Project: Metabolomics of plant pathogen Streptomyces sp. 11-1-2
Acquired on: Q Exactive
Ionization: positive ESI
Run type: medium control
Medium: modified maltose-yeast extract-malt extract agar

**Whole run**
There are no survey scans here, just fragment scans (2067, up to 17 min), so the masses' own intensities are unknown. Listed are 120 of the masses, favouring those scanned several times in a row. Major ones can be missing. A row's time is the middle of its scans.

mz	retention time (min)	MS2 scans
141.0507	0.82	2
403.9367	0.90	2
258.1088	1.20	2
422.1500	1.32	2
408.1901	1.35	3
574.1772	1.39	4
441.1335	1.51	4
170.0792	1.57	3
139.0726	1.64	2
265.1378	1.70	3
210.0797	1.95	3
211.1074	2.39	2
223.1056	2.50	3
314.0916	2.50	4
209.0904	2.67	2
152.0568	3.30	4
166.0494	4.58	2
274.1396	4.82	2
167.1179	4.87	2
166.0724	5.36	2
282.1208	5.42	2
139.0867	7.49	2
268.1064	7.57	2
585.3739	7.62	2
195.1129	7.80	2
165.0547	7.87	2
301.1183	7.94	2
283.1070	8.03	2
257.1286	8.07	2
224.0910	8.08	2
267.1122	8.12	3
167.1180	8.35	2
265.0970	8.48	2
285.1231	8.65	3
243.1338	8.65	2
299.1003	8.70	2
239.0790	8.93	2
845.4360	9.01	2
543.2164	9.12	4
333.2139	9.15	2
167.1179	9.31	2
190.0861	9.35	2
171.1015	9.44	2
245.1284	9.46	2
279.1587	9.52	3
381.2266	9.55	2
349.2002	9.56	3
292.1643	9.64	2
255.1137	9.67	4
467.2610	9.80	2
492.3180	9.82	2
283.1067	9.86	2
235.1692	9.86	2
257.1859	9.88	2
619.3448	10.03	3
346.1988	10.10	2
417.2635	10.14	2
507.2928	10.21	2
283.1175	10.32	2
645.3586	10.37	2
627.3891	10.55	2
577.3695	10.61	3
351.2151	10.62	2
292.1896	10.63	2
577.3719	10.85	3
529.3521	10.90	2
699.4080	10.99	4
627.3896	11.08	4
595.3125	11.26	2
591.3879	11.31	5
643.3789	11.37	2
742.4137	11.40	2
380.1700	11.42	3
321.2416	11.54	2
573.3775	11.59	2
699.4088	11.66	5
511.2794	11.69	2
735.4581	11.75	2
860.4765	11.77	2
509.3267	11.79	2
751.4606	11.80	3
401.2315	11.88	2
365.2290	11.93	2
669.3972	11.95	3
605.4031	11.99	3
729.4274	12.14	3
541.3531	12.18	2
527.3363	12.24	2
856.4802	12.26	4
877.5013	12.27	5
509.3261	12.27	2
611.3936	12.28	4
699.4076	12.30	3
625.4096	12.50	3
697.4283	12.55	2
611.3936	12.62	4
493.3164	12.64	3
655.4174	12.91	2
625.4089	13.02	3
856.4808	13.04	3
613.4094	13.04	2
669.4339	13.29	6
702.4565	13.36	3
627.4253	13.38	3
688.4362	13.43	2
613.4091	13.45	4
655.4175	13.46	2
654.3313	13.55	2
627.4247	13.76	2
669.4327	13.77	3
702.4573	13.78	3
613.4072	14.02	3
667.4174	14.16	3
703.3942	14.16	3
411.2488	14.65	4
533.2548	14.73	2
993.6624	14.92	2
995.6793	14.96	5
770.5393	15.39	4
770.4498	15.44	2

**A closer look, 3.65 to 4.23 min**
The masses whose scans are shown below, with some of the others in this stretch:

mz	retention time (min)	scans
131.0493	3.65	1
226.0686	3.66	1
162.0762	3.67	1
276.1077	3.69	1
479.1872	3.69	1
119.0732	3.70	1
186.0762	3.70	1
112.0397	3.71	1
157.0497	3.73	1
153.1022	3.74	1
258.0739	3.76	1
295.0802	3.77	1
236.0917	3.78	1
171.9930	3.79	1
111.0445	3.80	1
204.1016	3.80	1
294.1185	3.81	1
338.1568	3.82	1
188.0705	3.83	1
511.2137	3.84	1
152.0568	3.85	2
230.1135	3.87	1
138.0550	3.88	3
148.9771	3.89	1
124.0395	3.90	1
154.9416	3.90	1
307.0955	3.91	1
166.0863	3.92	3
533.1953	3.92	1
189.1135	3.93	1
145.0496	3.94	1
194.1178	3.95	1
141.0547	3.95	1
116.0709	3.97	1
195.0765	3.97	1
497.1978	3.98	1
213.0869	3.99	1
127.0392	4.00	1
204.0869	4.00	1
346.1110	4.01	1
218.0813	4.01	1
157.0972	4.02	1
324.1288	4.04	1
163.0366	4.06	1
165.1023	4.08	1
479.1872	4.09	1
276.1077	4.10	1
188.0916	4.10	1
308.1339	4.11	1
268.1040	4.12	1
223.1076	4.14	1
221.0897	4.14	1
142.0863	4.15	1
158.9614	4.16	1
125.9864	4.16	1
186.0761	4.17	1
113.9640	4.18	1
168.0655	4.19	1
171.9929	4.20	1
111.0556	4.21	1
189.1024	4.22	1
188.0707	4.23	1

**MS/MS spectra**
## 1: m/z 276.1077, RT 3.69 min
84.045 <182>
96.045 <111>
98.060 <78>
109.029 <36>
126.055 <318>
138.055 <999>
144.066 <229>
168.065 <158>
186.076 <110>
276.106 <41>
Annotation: Composition C11H18NO7+; not identified further. Confidence 1.00. Class: Organooxygen compounds.
Peak assignments:
  84.045 C4H6NO+
  96.045 C5H6NO+
  98.060 C5H8NO+
  126.055 C6H8NO2+
  138.055 C7H8NO2+
  144.066 C6H10NO3+
  168.065 C8H10NO3+
  186.076 C8H12NO4+ (loss of C3H6O3)
  276.106 C11H18NO7+ precursor

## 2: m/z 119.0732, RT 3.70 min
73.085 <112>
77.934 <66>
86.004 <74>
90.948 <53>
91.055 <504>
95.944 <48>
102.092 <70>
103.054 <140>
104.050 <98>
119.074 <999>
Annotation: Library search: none. No confident formula. By mass alone: 104.050 C7H6N+, 103.054 C8H7+, 91.055 C7H7+. Commonly read as 91.055 (benzyl or tropylium), though other structures fit.

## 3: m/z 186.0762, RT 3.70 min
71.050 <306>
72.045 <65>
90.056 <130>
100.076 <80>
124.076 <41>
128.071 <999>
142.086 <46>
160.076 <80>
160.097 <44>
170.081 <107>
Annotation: Composition C8H12NO4+; not identified further. Confidence 1.00.
Peak assignments:
  71.050 C4H7O+
  72.045 C3H6NO+
  90.056 C3H8NO2+ (loss of C5H4O2)
  100.076 C5H10NO+ (loss of C3H2O3)
  124.076 C7H10NO+ (loss of CH2O3)
  128.071 C6H10NO2+ (loss of C2H2O2)
  142.086 C7H12NO2+ (loss of CO2)

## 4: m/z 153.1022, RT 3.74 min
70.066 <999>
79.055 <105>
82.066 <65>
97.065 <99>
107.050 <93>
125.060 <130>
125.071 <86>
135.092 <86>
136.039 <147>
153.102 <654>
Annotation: Likely formula C8H12N2O ([M+H]+, ion C8H13N2O+). Confidence 0.85.
Candidates for C8H12N2O [M+H]+, with the chance of each:
  N-prop-2-ynylpyrrolidine-2-carboxamide, C#CCNC(=O)C1CCCN1 (37%)
  not listed (63%)
Peak assignments:
  70.066 C4H8N+ (loss of C4H5NO)
  79.055 C6H7+ (loss of C2H6N2O)
  82.066 C5H8N+ (loss of C3H5NO)
  97.065 C6H9O+ (loss of C2H4N2)
  107.050 C7H7O+ (loss of CH6N2)
  125.071 C6H9N2O+ (loss of C2H4)
  135.092 C8H11N2+ (loss of H2O)
  153.102 C8H13N2O+ precursor

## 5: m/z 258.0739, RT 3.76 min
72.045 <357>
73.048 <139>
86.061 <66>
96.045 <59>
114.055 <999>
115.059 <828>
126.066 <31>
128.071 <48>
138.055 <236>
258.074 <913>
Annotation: Likely formula C12H13NO4 ([M+Na]+, ion C12H13NNaO4+). This ion alone may not settle the call. Confidence 0.71.
Peak assignments:
  72.045 C3H6NO+
  86.061 C4H8NO+
  96.045 C5H6NO+
  114.055 C5H8NO2+
  128.071 C6H10NO2+
  138.055 C7H8NO2+
  258.074 C12H13NNaO4+ precursor

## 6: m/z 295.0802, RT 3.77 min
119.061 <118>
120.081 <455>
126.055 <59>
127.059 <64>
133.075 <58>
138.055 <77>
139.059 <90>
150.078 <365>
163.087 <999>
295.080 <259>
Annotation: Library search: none. No confident formula. By mass alone: 150.078 C6H8N5+, 138.055 C7H8NO2+, 126.055 C6H8NO2+, 120.081 C8H10N+, 119.061 C7H7N2+. Commonly read as 120.081 (phenylalanine immonium), though other structures fit.

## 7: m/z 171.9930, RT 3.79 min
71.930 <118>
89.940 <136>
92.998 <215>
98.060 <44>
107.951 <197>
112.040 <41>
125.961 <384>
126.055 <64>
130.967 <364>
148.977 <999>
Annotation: Likely inorganic or metal-containing ion. Confidence 0.80.

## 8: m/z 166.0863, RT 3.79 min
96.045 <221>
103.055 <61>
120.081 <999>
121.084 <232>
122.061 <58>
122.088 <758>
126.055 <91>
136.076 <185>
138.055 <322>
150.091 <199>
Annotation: [M+H]+ of C9H11NO2, probably Phenylalanine, NC(Cc1ccccc1)C(=O)O. Confidence 0.85.
Candidates for C9H11NO2 [M+H]+, with the chance of each:
  Phenylalanine, NC(Cc1ccccc1)C(=O)O (85%)
  not listed (15%)
Peak assignments:
  96.045 C5H6NO+ (loss of C4H6O)
  103.055 C8H7+ (loss of CH5NO2)
  120.081 C8H10N+ phenylalanine immonium
  122.061 C7H8NO+ (loss of C2H4O)
  126.055 C6H8NO2+ (loss of C3H4)
  136.076 C8H10NO+ (loss of CH2O)
  138.055 C7H8NO2+ (loss of C2H4)

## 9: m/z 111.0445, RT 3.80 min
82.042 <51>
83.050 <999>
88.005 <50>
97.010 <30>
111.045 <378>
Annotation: Likely formula C6H6O2 ([M+H]+, ion C6H7O2+). Confidence 0.81.
Candidates for C6H6O2 [M+H]+, with the chance of each:
  Hydroquinone, Oc1ccc(O)cc1 (9%)
  Resorcinol, Oc1cccc(O)c1 (6%)
  Catechol, Oc1ccccc1O (6%)
  5-Methylfurfural, Cc1ccc(C=O)o1 (4%)
  not listed (75%)
Peak assignments:
  83.050 C5H7O+ (loss of CO)
  111.045 C6H7O2+ precursor

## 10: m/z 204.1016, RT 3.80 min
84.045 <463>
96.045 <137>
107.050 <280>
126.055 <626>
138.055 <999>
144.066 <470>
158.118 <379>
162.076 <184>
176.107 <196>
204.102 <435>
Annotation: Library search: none. No confident formula. Mass differences fit CO to 176.107, C6H6 to 126.055. By mass alone: 138.055 C7H8NO2+, 126.055 C6H8NO2+, 107.050 C7H7O+, 96.045 C5H6NO+, 84.045 C4H6NO+. Commonly read as 84.045 (glutamate or glutamine fragment), though other structures fit.

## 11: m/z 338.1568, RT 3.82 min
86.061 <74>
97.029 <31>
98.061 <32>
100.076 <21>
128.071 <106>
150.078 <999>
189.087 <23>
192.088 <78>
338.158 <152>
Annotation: Likely formula C13H19N7O4 ([M+H]+, ion C13H20N7O4+). Confidence 0.82.
Peak assignments:
  86.061 C4H8NO+
  128.071 C6H10NO2+
  150.078 C6H8N5+
  192.088 C8H10N5O+
  338.158 C13H20N7O4+ precursor

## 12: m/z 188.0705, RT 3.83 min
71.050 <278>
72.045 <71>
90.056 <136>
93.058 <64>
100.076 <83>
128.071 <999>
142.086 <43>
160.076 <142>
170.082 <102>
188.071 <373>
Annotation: Composition C11H10NO2+; not identified further.

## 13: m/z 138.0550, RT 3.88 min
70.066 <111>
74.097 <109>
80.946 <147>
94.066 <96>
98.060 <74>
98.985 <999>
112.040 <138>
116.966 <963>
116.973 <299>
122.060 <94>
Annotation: Composition C7H8NO2+; not identified further. Much of the strong signal is not assigned to this ion.

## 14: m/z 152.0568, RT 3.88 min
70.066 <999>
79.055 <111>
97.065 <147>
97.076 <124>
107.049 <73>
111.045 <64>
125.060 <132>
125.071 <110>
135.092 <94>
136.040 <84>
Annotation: Composition C5H6N5O+; not identified further. This scan alone may not settle the call. Much of the strong signal is not assigned to this ion.

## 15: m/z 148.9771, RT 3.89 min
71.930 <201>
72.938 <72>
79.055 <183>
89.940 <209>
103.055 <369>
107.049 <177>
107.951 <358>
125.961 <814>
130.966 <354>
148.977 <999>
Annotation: Likely iron adduct ion: FeC2H7NO3+. Confidence 0.97.

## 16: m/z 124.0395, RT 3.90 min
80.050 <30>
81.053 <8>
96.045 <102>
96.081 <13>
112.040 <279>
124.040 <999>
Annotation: Likely formula C6H5NO2 ([M+H]+, ion C6H6NO2+). Confidence 0.78.
Peak assignments:
  80.050 C5H6N+ (loss of CO2)
  96.045 C5H6NO+ (loss of CO)
  124.040 C6H6NO2+ precursor

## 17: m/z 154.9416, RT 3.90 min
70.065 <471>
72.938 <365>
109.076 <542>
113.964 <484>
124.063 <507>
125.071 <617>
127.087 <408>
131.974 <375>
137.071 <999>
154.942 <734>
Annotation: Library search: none. No confident formula.

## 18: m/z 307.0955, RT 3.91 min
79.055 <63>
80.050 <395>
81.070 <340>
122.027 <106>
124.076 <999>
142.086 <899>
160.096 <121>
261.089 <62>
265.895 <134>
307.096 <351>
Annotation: Likely formula C11H18N2O6S ([M+H]+, ion C11H19N2O6S+). Confidence 0.87. Class: Carboxylic acids and derivatives.
Peak assignments:
  79.055 C6H7+
  80.050 C5H6N+
  81.070 C6H9+
  122.027 C3H8NO2S+
  124.076 C7H10NO+
  142.086 C7H12NO2+
  160.096 C7H14NO3+
  307.096 C11H19N2O6S+ precursor

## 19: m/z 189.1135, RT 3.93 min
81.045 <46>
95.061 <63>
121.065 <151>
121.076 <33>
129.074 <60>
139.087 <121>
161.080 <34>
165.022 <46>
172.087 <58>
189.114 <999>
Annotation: Tentative composition C10H13N4+.

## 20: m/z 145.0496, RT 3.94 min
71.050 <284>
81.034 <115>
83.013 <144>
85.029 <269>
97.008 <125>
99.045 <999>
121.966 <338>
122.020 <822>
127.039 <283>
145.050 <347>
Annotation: Composition C6H9O4+; not identified further. Confidence 1.00.
Peak assignments:
  71.050 C4H7O+ (loss of C2H2O3)
  81.034 C5H5O+ (loss of CH2O2 + H2O)
  83.013 C4H3O2+ (loss of C2H6O2)
  85.029 C4H5O2+ (loss of C2H4O2)
  99.045 C5H7O2+ (loss of CH2O2)
  127.039 C6H7O3+ (loss of H2O)
  145.050 C6H9O4+ precursor

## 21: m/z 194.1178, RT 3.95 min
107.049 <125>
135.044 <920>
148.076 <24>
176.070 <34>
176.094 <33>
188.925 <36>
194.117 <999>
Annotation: Composition C11H16NO2+; not identified further. Confidence 0.99.
Peak assignments:
  107.049 C7H7O+ (loss of C4H9NO)
  135.044 C8H7O2+ (loss of C3H9N)
  194.117 C11H16NO2+ precursor

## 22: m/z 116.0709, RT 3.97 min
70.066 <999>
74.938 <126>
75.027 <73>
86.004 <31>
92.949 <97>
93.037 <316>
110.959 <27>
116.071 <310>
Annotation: Likely formula C5H9NO2 ([M+H]+, ion C5H10NO2+). Confidence 0.95.
Candidates for C5H9NO2 [M+H]+, with the chance of each:
  Proline, O=C(O)C1CCCN1 (40%)
  not listed (60%)
Peak assignments:
  70.066 C4H8N+ (loss of CH2O2)
  116.071 C5H10NO2+ precursor

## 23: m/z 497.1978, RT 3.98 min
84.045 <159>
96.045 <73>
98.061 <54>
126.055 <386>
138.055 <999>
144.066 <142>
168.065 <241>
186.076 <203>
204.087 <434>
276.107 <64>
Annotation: Putatively (NAG)(NAM)-None (C19H32N2O13, [M+H]+): CC(=O)NC1C(OC2C(CO)OC(O)C(NC(C)=O)C2OC(C)C(=O)O)OC(CO)C(O)C1O. Belongs to Organooxygen compounds.
Peak assignments:
  84.045 C4H6NO+
  98.061 C5H8NO+
  126.055 C6H8NO2+
  138.055 C7H8NO2+
  144.066 C6H10NO3+
  168.065 C8H10NO3+
  186.076 C8H12NO4+
  204.087 C8H14NO5+ HexNAc oxonium
  276.107 C11H18NO7+

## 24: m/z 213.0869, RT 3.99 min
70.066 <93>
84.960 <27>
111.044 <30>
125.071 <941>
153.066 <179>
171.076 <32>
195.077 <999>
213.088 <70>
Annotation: [M+H]+ of C9H12N2O4; a weak lead is O=C(O)CC1NC(=O)C2CCCN2C1=O or something close to it. Confidence 0.57. Class: Carboxylic acids and derivatives.
Peak assignments:
  70.066 C4H8N+
  125.071 C6H9N2O+ (loss of C3H4O3)
  153.066 C7H9N2O2+ (loss of C2H4O2)
  195.077 C9H11N2O3+ (loss of H2O)
  213.088 C9H13N2O4+ precursor

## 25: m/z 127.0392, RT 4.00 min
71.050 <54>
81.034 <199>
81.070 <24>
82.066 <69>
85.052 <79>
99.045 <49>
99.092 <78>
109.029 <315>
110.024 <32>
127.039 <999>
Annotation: Composition C6H7O3+; not identified further. Confidence 1.00.
Peak assignments:
  71.050 C4H7O+ (loss of C2O2)
  81.034 C5H5O+ (loss of CH2O2)
  99.045 C5H7O2+ (loss of CO)
  109.029 C6H5O2+ (loss of H2O)
  127.039 C6H7O3+ precursor

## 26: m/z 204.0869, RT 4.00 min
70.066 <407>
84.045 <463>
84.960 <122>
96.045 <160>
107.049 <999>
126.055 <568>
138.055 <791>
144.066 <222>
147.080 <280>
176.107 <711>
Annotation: Composition C8H14NO5+; not identified further. Confidence 1.00.
Peak assignments:
  70.066 C4H8N+
  84.045 C4H6NO+
  96.045 C5H6NO+
  107.049 C7H7O+
  126.055 C6H8NO2+ (loss of C2H6O3)
  138.055 C7H8NO2+
  144.066 C6H10NO3+ (loss of C2H4O2)

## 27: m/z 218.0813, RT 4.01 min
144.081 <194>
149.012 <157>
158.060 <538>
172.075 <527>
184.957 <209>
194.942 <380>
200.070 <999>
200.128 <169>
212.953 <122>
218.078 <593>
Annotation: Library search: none. Candidate ion formulas, none certain: C12H12NO3+, score 0.96. Top candidate: [M+H]+ of C12H11NO3. Under C12H12NO3+: fragments: 200.070 C12H10NO2+, 172.075 C11H10NO+, 158.060 C10H8NO+, 144.081 C10H10N+. Mass differences fit H2O to 200.070, CH2O2 to 172.075, C2H4O2 to 158.060, C2H2O3 to 144.081.

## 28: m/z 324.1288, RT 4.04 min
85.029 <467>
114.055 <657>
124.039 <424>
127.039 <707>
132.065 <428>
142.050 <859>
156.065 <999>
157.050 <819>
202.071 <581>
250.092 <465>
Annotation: Tentative composition C12H22NO9+. Confidence 0.81.
Peak assignments:
  85.029 C4H5O2+
  114.055 C5H8NO2+
  124.039 C6H6NO2+
  127.039 C6H7O3+
  132.065 C5H10NO3+
  142.050 C6H8NO3+
  156.065 C7H10NO3+
  157.050 C7H9O4+
  202.071 C8H12NO5+
  250.092 C9H16NO7+ (loss of C3H6O2)

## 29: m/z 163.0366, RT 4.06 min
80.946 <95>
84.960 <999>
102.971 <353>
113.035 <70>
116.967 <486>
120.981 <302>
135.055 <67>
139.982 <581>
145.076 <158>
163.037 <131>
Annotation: Composition C7H8NaO3+; not identified further. This ion alone may not settle the call. Much of the strong signal is not assigned to this ion.

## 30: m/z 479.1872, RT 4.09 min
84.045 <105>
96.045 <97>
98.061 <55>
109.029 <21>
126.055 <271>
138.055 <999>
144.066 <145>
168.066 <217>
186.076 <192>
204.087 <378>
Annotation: Likely (NAG)(NAM)-None, CC(=O)NC1C(OC2C(CO)OC(O)C(NC(C)=O)C2OC(C)C(=O)O)OC(CO)C(O)C1O or a close isomer (C19H32N2O13, [M+H-H2O]+). Confidence 0.82. Class: Organooxygen compounds.
Candidates, with the chance of each:
  (NAG)(NAM)-None, CC(=O)NC1C(OC2C(CO)OC(O)C(NC(C)=O)C2OC(C)C(=O)O)OC(CO)C(O)C1O as [M+H-H2O]+ (35%)
  (NAG)(anNAM)-None, CC(=O)NC1C(OC2C3COC(O3)C(NC(C)=O)C2OC(C)C(=O)O)OC(CO)C(O)C1O as [M+H]+ (7%)
  beta-MurNAc-(1->4)-GlcpNAc, CC(=O)NC1C(O)OC(CO)C(OC2OC(CO)C(O)C(OC(C)C(=O)O)C2NC(C)=O)C1O as [M+H-H2O]+ (7%)
  CC(=O)NC1C(OC(=O)C(C)OC2C(O)C(CO)OC(O)C2NC(C)=O)OC(CO)C(O)C1O as [M+H-H2O]+ (3%)
  not listed (48%)
Peak assignments:
  84.045 C4H6NO+
  96.045 C5H6NO+
  98.061 C5H8NO+
  126.055 C6H8NO2+
  138.055 C7H8NO2+
  144.066 C6H10NO3+
  168.066 C8H10NO3+
  186.076 C8H12NO4+
  204.087 C8H14NO5+

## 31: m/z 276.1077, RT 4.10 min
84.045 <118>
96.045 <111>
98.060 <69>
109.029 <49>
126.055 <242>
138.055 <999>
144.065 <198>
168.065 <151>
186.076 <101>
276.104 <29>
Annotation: Composition C11H18NO7+; not identified further. Confidence 1.00. Class: Organooxygen compounds.
Peak assignments:
  84.045 C4H6NO+
  96.045 C5H6NO+
  98.060 C5H8NO+
  109.029 C6H5O2+
  126.055 C6H8NO2+
  138.055 C7H8NO2+
  144.065 C6H10NO3+
  168.065 C8H10NO3+
  186.076 C8H12NO4+ (loss of C3H6O3)

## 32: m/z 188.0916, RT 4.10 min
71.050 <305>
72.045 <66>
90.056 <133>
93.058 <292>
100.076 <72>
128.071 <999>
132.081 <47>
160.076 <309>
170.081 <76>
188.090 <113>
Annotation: Likely formula C8H13NO4 ([M+H]+, ion C8H14NO4+). Confidence 0.72.
Peak assignments:
  71.050 C4H7O+
  72.045 C3H6NO+
  90.056 C3H8NO2+ (loss of C5H6O2)
  93.058 C6H7N+•
  100.076 C5H10NO+ (loss of C3H4O3)
  128.071 C6H10NO2+ (loss of C2H4O2)
  170.081 C8H12NO3+ (loss of H2O)
  188.090 C8H14NO4+ precursor

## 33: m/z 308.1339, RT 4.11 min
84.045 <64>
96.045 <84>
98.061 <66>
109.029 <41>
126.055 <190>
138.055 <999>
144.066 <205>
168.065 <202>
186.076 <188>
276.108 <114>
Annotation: [M+H]+ of C12H21NO8; a weak lead is COC1OC(CO)C(O)C(OC(C)C(=O)O)C1NC(C)=O or something close to it. Confidence 0.52. Class: Organooxygen compounds.
Candidates for C12H21NO8 [M+H]+, with the chance of each:
  COC1OC(CO)C(O)C(OC(C)C(=O)O)C1NC(C)=O (29%)
  not listed (71%)
Peak assignments:
  84.045 C4H6NO+
  96.045 C5H6NO+
  98.061 C5H8NO+
  109.029 C6H5O2+
  126.055 C6H8NO2+
  138.055 C7H8NO2+
  144.066 C6H10NO3+
  168.065 C8H10NO3+
  186.076 C8H12NO4+
  276.108 C11H18NO7+ (loss of CH4O)

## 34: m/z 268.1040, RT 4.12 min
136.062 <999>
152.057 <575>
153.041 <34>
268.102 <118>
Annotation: Tentatively Adenosine, Nc1ncnc2c1ncn2C1OC(CO)C(O)C1O (C10H13N5O4, [M+H]+). Confidence 0.67.
Candidates for C10H13N5O4 [M+H]+, with the chance of each:
  Adenosine, Nc1ncnc2c1ncn2C1OC(CO)C(O)C1O (67%)
  not listed (33%)
Peak assignments:
  136.062 C5H6N5+
  152.057 C5H6N5O+
  268.102 C10H14N5O4+ precursor

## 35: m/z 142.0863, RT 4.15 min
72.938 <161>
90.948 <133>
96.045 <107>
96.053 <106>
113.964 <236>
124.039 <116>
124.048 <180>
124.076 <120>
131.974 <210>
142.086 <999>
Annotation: Tentative composition C7H12NO2+.

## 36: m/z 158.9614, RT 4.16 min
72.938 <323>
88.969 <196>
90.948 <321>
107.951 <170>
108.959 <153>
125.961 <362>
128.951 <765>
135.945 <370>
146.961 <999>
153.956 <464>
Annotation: Likely salt cluster ion. Confidence 0.80.

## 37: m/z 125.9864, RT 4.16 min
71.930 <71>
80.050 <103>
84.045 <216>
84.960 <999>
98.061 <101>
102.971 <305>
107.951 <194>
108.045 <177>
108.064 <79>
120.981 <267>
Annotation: Likely calcium adduct ion: CaC3H4NO2+. Confidence 0.65.

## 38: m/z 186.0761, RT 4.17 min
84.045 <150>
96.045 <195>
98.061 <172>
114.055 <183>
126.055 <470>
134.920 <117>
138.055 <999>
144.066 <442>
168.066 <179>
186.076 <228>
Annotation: Composition C8H12NO4+; not identified further. Confidence 1.00.
Peak assignments:
  84.045 C4H6NO+
  96.045 C5H6NO+ (loss of C3H6O3)
  98.061 C5H8NO+ (loss of C3H4O3)
  114.055 C5H8NO2+ (loss of C3H4O2)
  126.055 C6H8NO2+ (loss of C2H4O2)
  138.055 C7H8NO2+ (loss of CH4O2)
  144.066 C6H10NO3+ (loss of C2H2O)
  168.066 C8H10NO3+ (loss of H2O)
  186.076 C8H12NO4+ precursor

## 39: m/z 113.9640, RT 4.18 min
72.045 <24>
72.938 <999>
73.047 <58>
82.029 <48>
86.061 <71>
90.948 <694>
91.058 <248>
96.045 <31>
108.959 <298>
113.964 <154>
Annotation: Likely iron adduct ion: FeC2H4NO+. Confidence 0.97.

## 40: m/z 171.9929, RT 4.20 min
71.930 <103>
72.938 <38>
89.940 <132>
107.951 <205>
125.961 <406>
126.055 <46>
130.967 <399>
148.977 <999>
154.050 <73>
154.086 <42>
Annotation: Likely inorganic or metal-containing ion. Confidence 0.80.

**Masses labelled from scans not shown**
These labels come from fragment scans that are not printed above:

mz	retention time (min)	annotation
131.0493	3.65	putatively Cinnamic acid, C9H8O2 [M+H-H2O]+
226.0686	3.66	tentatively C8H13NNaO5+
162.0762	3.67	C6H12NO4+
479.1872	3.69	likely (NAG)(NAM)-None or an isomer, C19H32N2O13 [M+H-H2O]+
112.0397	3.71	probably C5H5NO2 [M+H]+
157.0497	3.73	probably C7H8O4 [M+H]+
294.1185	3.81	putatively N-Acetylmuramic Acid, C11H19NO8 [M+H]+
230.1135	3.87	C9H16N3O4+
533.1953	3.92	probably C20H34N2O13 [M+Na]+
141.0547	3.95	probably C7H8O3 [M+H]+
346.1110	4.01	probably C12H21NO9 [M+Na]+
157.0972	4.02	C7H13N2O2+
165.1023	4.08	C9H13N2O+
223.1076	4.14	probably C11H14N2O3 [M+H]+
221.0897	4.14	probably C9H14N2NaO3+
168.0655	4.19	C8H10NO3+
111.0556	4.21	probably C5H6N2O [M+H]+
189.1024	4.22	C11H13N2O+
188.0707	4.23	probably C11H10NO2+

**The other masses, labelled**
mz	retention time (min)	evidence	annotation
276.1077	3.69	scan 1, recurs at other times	C11H18NO7+ (perhaps background, or a peak's tail)
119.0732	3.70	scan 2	not assigned
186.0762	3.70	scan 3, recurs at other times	C8H12NO4+ (perhaps background, or a peak's tail)
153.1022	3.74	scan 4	probably C8H12N2O [M+H]+
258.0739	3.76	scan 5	probably C12H13NO4 [M+Na]+
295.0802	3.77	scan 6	not assigned
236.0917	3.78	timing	probably [M+H]+ of the molecule that gives 258.0739 (C12H13NO4)
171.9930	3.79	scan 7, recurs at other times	probably an inorganic or metal-containing ion (perhaps background, or a peak's tail)
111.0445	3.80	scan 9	probably C6H6O2 [M+H]+
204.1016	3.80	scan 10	not assigned
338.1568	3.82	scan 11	probably C13H19N7O4 [M+H]+
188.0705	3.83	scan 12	probably C11H10NO2+
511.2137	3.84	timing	probably [M+H]+ of the molecule that gives 533.1953 (C20H34N2O13)
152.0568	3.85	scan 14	probably C5H6N5O+ (the spectrum may be mixed)
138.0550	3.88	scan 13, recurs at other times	probably C7H8NO2+ (the spectrum may be mixed) (perhaps background, or a peak's tail)
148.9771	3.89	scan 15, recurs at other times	probably an iron adduct ion (perhaps background, or a peak's tail)
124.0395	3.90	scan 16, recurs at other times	probably C6H5NO2 [M+H]+ (perhaps background, or a peak's tail)
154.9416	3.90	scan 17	not assigned
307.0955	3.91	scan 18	probably C11H18N2O6S [M+H]+
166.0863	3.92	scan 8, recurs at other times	likely Phenylalanine, C9H11NO2 [M+H]+ (perhaps background, or a peak's tail)
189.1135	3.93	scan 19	tentatively C10H13N4+
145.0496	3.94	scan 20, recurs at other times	C6H9O4+ (perhaps background, or a peak's tail)
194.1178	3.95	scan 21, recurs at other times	C11H16NO2+ (perhaps background, or a peak's tail)
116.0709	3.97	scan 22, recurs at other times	probably C5H9NO2 [M+H]+ (perhaps background, or a peak's tail)
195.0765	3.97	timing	probably [M+H-H2O]+ of the molecule that gives 213.0869 (tentatively O=C(O)CC1NC(=O)C2CCCN2C1=O or an isomer)
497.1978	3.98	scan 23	putatively (NAG)(NAM)-None, C19H32N2O13 [M+H]+
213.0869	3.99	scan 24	tentatively O=C(O)CC1NC(=O)C2CCCN2C1=O or an isomer, C9H12N2O4 [M+H]+
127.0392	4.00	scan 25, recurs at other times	C6H7O3+ (perhaps background, or a peak's tail)
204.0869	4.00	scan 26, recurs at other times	C8H14NO5+ (perhaps background, or a peak's tail)
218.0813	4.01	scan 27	not assigned
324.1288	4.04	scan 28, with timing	probably [M+H]+ of the molecule that gives 346.1110 (C12H21NO9)
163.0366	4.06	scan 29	probably C7H8NaO3+ (the spectrum may be mixed)
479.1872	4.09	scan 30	likely (NAG)(NAM)-None or an isomer, C19H32N2O13 [M+H-H2O]+
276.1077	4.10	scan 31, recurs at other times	C11H18NO7+ (perhaps background, or a peak's tail)
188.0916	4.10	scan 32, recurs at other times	probably C8H13NO4 [M+H]+ (perhaps background, or a peak's tail)
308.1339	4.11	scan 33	tentatively COC1OC(CO)C(O)C(OC(C)C(=O)O)C1NC(C)=O or an isomer, C12H21NO8 [M+H]+
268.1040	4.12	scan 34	tentatively Adenosine, C10H13N5O4 [M+H]+
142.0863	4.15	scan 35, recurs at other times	tentatively C7H12NO2+ (perhaps background, or a peak's tail)
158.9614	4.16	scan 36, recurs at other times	probably a salt cluster ion (perhaps background, or a peak's tail)
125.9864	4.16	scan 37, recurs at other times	probably a calcium adduct ion (perhaps background, or a peak's tail)
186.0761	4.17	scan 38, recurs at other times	C8H12NO4+ (perhaps background, or a peak's tail)
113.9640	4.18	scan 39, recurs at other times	probably an iron adduct ion (perhaps background, or a peak's tail)
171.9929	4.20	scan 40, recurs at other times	probably an inorganic or metal-containing ion (perhaps background, or a peak's tail)

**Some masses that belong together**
- At 3.76 min, 2 masses probably come from one molecule, C12H13NO4: 258.0739 [M+Na]+ and 236.0917 [M+H]+.
- At 3.92 min, 2 masses probably come from one molecule, C20H34N2O13: 533.1953 [M+Na]+ and 511.2137 [M+H]+.
- At 3.99 min, 2 masses probably come from one molecule, tentatively O=C(O)CC1NC(=O)C2CCCN2C1=O or an isomer (C9H12N2O4): 213.0869 [M+H]+ and 195.0765 [M+H-H2O]+.
- At 4.01 min, 2 masses probably come from one molecule, C12H21NO9: 346.1110 [M+Na]+ and 324.1288 [M+H]+.